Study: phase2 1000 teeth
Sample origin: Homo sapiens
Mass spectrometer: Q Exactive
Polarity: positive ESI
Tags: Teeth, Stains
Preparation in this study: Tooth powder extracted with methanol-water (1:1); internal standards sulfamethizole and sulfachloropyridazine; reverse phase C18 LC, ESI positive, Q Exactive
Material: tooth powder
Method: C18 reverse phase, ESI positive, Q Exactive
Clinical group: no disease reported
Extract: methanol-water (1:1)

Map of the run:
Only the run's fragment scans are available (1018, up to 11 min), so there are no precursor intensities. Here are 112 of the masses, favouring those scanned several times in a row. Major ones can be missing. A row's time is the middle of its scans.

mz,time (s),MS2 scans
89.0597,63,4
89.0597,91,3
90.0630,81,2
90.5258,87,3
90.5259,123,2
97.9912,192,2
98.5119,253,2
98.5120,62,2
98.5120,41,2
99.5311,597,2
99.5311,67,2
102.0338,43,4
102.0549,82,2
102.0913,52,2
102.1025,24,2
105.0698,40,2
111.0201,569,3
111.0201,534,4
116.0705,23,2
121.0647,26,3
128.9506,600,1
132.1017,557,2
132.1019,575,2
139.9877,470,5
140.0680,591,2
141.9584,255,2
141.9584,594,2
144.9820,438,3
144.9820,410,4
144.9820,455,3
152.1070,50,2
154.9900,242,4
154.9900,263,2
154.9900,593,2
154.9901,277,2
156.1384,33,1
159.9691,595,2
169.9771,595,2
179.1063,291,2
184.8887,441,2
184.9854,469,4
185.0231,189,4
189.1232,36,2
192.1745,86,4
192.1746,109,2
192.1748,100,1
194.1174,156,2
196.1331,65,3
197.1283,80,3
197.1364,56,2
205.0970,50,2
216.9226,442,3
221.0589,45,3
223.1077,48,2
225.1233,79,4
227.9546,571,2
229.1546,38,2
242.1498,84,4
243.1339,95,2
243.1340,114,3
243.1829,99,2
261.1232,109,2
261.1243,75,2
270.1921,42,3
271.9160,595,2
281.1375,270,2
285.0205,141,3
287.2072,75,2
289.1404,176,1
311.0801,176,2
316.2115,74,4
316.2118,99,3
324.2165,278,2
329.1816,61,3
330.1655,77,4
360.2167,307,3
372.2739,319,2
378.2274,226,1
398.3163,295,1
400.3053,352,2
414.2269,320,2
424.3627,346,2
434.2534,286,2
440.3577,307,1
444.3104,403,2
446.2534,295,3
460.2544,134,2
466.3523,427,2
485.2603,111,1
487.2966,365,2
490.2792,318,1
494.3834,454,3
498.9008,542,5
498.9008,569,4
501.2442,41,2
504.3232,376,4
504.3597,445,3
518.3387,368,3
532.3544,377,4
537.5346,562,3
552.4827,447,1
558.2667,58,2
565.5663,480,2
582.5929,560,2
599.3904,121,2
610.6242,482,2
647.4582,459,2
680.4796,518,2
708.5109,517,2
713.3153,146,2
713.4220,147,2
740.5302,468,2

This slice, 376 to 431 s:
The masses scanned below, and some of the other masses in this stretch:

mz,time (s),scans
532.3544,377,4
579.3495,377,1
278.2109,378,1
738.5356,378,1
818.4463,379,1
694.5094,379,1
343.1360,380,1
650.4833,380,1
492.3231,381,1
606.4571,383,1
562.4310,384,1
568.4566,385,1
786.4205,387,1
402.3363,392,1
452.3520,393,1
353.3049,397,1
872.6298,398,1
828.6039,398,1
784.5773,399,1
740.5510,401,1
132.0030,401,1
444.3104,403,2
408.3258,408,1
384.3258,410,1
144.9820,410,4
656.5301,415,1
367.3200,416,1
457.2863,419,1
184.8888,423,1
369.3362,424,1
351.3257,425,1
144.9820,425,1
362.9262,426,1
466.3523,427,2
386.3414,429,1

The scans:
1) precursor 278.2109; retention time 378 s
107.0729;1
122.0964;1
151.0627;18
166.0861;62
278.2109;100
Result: 2-Ethylhexyl 4-(dimethylamino)benzoate, CCCCC(CC)COC(=O)c1ccc(N(C)C)cc1; C17H27NO2, [M+H]+. No standard was run. Likely class: Benzene and substituted derivatives.
Peaks:
  m/z 278.2109 precursor
  m/z 166.0861 C9H12NO2+ (piece *OC(=O)c1ccc(N(C)C)cc1)
  m/z 151.0627 C8H9NO2+•
Chance of each structure for C17H27NO2 [M+H]+:
  2-Ethylhexyl 4-(dimethylamino)benzoate, CCCCC(CC)COC(=O)c1ccc(N(C)C)cc1, p=0.93
  other, p=0.07

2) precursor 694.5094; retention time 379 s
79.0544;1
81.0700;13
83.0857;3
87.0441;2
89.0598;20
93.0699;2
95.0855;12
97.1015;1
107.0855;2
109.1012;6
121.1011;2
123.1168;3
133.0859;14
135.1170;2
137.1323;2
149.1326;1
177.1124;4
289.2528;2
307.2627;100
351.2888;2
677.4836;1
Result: Likely formula C36H68O11 ([M+NH4]+, ion C36H72NO11+). Likely class: Fatty Acyls.
Peaks:
  m/z 307.2627 C20H35O2+
  m/z 133.0859 C6H13O3+
  m/z 109.1012 C8H13+
  m/z 95.0855 C7H11+
  m/z 89.0598 C4H9O2+
  m/z 81.0700 C6H9+
Chance of each structure for C36H68O11 [M+NH4]+:
  CCCCCC=CCC=CCCCCCCCC(=O)OCCOCCOCCOCCOCCOCCOCCOCCOCCO (in silico), p=0.22
  other, p=0.78

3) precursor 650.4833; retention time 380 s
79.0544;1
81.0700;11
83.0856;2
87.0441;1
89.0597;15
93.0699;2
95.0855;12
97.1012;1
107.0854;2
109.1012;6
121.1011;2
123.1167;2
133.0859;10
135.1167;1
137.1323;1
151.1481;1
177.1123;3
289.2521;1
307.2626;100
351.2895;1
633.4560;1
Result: Likely formula C34H64O10 ([M+NH4]+, ion C34H68NO10+). Likely class: Fatty Acyls.
Peaks:
  m/z 307.2626 C20H35O2+
  m/z 109.1012 C8H13+
  m/z 95.0855 C7H11+
  m/z 81.0700 C6H9+
Chance of each structure for C34H64O10 [M+NH4]+:
  CCCCCC=CCC=CCCCCCCCC(=O)OCCOCCOCCOCCOCCOCCOCCOCCO (in silico), p=0.19
  other, p=0.81

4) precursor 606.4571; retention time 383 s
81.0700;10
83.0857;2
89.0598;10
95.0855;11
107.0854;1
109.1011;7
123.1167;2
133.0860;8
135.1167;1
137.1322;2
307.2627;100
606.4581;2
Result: Likely formula C32H60O9 ([M+NH4]+, ion C32H64NO9+). Likely class: Fatty Acyls.
Peaks:
  m/z 606.4581 precursor
  m/z 307.2627 C20H35O2+
  m/z 109.1011 C8H13+
  m/z 95.0855 C7H11+
  m/z 81.0700 C6H9+
Chance of each structure for C32H60O9 [M+NH4]+:
  CCCCCC=CCC=CCCCCCCCC(=O)OCCOCCOCCOCCOCCOCCOCCO (in silico), p=0.18
  other, p=0.82

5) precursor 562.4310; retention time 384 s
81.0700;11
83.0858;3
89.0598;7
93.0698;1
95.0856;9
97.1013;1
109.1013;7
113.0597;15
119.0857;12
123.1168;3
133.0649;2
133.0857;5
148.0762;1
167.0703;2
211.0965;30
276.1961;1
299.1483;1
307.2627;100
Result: Ion formula C30H60NO8+; adduct and structure open. Likely class: Fatty Acyls.
Peaks:
  m/z 307.2627 C20H35O2+
  m/z 211.0965 C11H15O4+
  m/z 119.0857 C9H11+
  m/z 113.0597 C6H9O2+
  m/z 109.1013 C8H13+
  m/z 95.0856 C7H11+
  m/z 81.0700 C6H9+

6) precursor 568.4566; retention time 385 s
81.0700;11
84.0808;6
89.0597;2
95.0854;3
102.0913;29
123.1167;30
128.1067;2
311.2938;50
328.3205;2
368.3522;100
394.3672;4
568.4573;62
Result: Ion formula C33H62NO6+; adduct and structure open. Likely class: Fatty Acyls.
Peaks:
  m/z 568.4573 precursor
  m/z 394.3672 C25H48NO2+ loss of C8H14O4
  m/z 368.3522 C23H46NO2+
  m/z 311.2938 C20H39O2+
  m/z 123.1167 C9H15+
  m/z 102.0913 C5H12NO+
  m/z 84.0808 C5H10N+
  m/z 81.0700 C6H9+

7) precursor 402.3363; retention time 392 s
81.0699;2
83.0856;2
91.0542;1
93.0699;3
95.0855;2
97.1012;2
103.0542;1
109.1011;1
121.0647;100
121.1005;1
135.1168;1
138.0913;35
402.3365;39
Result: Likely formula C26H43NO2 ([M+H]+, ion C26H44NO2+). Likely class: Phenols.
Peaks:
  m/z 402.3365 precursor
  m/z 138.0913 C8H12NO+
  m/z 121.0647 C8H9O+

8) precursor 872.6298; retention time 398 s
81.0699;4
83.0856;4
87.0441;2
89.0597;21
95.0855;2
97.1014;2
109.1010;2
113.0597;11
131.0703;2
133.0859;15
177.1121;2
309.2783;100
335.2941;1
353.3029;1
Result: Likely formula C44H86O15 ([M+NH4]+, ion C44H90NO15+).
Peaks:
  m/z 309.2783 C20H37O2+
  m/z 133.0859 C6H13O3+
  m/z 113.0597 C6H9O2+
  m/z 89.0597 C4H9O2+
Chance of each structure for C44H86O15 [M+NH4]+:
  CCCCCCCCC=CCCCCCCCC(=O)OCCOCCOCCOCCOCCOCCOCCOCCOCCOCCOCCOCCOCCO (in silico), p=0.20
  other, p=0.80

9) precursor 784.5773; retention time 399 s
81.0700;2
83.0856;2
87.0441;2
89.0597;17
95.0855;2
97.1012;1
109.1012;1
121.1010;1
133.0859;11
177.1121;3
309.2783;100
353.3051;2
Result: Likely formula C40H78O13 ([M+NH4]+, ion C40H82NO13+).
Peaks:
  m/z 309.2783 C20H37O2+
  m/z 133.0859 C6H13O3+
  m/z 89.0597 C4H9O2+
Chance of each structure for C40H78O13 [M+NH4]+:
  CCCCCCCCC=CCCCCCCCC(=O)OCCOCCOCCOCCOCCOCCOCCOCCOCCOCCOCCO (in silico), p=0.20
  other, p=0.80

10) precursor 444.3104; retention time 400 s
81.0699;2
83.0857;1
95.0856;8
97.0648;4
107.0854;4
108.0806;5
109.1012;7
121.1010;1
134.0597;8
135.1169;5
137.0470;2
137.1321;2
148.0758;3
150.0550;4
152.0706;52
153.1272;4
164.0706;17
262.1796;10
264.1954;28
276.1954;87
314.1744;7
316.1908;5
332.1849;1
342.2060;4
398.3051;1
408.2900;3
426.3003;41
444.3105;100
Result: Ion formula C27H42NO4+; adduct and structure open.
Peaks:
  m/z 444.3105 precursor
  m/z 426.3003 C27H40NO3+ loss of H2O
  m/z 342.2060 C21H28NO3+ loss of C6H14O
  m/z 316.1908 C19H26NO3+ loss of C8H16O
  m/z 314.1744 C19H24NO3+ loss of C8H18O
  m/z 276.1954 C17H26NO2+ loss of C10H16O2
  m/z 264.1954 C16H26NO2+ loss of C11H16O2
  m/z 262.1796 C16H24NO2+ loss of C11H18O2
  m/z 164.0706 C9H10NO2+
  m/z 153.1272 C10H17O+
  m/z 152.0706 C8H10NO2+
  m/z 150.0550 C8H8NO2+
  m/z 135.1169 C10H15+
  m/z 134.0597 C8H8NO+
  m/z 109.1012 C8H13+
  m/z 108.0806 C7H10N+
  m/z 107.0854 C8H11+
  m/z 97.0648 C6H9O+
  m/z 95.0856 C7H11+

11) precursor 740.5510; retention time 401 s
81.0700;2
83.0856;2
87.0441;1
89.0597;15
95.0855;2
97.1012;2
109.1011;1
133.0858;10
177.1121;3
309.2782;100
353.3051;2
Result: Likely formula C38H74O12 ([M+NH4]+, ion C38H78NO12+). Likely class: Fatty Acyls.
Peaks:
  m/z 309.2782 C20H37O2+
  m/z 133.0858 C6H13O3+
  m/z 89.0597 C4H9O2+
Chance of each structure for C38H74O12 [M+NH4]+:
  CCCCCCCCC=CCCCCCCCC(=O)OCCOCCOCCOCCOCCOCCOCCOCCOCCOCCO (in silico), p=0.22
  other, p=0.78

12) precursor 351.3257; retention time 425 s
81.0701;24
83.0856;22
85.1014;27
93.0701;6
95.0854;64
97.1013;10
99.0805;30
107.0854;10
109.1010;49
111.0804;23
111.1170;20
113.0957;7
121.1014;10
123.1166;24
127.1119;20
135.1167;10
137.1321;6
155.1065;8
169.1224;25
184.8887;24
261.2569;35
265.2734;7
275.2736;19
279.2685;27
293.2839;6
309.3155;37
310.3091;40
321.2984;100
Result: Ion formula C23H43O2+; adduct and structure open. This scan alone may not settle the call.
Peaks:
  m/z 309.3155 C21H41O+ loss of C2H2O
  m/z 293.2839 C20H37O+ loss of C3H6O
  m/z 279.2685 C19H35O+ loss of C4H8O
  m/z 275.2736 C20H35+ loss of C3H8O2
  m/z 261.2569 C19H33+ loss of C4H10O2
  m/z 169.1224 C10H17O2+ loss of C13H26
  m/z 155.1065 C9H15O2+ loss of C14H28
  m/z 137.1321 C10H17+
  m/z 135.1167 C10H15+
  m/z 127.1119 C8H15O+
  m/z 123.1166 C9H15+
  m/z 121.1014 C9H13+
  m/z 113.0957 C7H13O+
  m/z 111.1170 C8H15+
  m/z 111.0804 C7H11O+
  m/z 109.1010 C8H13+
  m/z 107.0854 C8H11+
  m/z 99.0805 C6H11O+
  m/z 97.1013 C7H13+
  m/z 95.0854 C7H11+
  m/z 93.0701 C7H9+
  m/z 85.1014 C6H13+
  m/z 83.0856 C6H11+
  m/z 81.0701 C6H9+

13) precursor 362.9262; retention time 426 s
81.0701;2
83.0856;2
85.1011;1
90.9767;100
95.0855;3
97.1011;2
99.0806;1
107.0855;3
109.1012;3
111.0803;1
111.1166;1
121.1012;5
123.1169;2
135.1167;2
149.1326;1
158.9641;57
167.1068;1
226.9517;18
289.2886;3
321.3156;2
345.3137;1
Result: Reads as salt cluster ion.

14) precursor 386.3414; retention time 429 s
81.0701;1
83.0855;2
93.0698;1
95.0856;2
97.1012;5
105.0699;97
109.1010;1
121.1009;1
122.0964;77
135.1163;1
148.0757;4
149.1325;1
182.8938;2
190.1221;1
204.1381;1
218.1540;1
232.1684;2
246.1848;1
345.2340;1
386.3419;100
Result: A weak lead: FA 18:1 amide of phenethylamine, C26H43NO, [M+H]+.
Peaks:
  m/z 386.3419 precursor
  m/z 148.0757 C9H10NO+
  m/z 122.0964 C8H12N+
  m/z 105.0699 C8H9+
  m/z 97.1012 C7H13+

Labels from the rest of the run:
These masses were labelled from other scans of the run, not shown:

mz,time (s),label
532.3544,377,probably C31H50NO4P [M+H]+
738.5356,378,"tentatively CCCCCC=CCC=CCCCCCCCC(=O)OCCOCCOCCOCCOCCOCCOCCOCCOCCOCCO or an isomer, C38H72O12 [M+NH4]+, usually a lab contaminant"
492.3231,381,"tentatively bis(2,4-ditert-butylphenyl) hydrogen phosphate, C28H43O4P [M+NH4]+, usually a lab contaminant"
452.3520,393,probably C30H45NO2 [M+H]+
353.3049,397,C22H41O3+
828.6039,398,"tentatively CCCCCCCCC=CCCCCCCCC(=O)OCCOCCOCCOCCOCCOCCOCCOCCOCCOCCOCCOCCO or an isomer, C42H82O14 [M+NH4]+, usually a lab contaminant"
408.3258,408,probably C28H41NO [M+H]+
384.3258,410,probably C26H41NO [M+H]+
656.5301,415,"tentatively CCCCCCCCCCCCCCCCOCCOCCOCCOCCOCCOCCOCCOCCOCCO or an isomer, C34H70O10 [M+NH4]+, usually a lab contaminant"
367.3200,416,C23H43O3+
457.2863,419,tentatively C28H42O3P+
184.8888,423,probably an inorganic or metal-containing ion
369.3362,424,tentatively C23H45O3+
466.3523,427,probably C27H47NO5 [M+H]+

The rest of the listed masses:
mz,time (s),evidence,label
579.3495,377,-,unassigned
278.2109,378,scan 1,"2-Ethylhexyl 4-(dimethylamino)benzoate, C17H27NO2 [M+H]+"
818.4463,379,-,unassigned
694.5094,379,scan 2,"probably C36H68O11 [M+NH4]+, in a PEG-type series, so probably a contaminant"
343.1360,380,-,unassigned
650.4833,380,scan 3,"probably C34H64O10 [M+NH4]+, in a PEG-type series, so probably a contaminant"
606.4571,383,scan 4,"probably C32H60O9 [M+NH4]+, in a PEG-type series, so probably a contaminant"
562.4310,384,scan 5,"C30H60NO8+, in a PEG-type series, so probably a contaminant"
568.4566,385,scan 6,C33H62NO6+
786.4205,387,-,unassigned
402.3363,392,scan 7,probably C26H43NO2 [M+H]+
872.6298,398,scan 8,probably C44H86O15 [M+NH4]+
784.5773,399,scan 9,probably C40H78O13 [M+NH4]+
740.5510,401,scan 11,probably C38H74O12 [M+NH4]+
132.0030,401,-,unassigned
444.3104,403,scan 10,C27H42NO4+
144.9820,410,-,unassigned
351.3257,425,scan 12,probably C23H43O2+
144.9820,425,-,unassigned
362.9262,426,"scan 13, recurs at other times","probably a salt cluster ion (perhaps background, or a peak's tail)"
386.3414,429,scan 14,"tentatively FA 18:1 amide of phenethylamine, C26H43NO [M+H]+"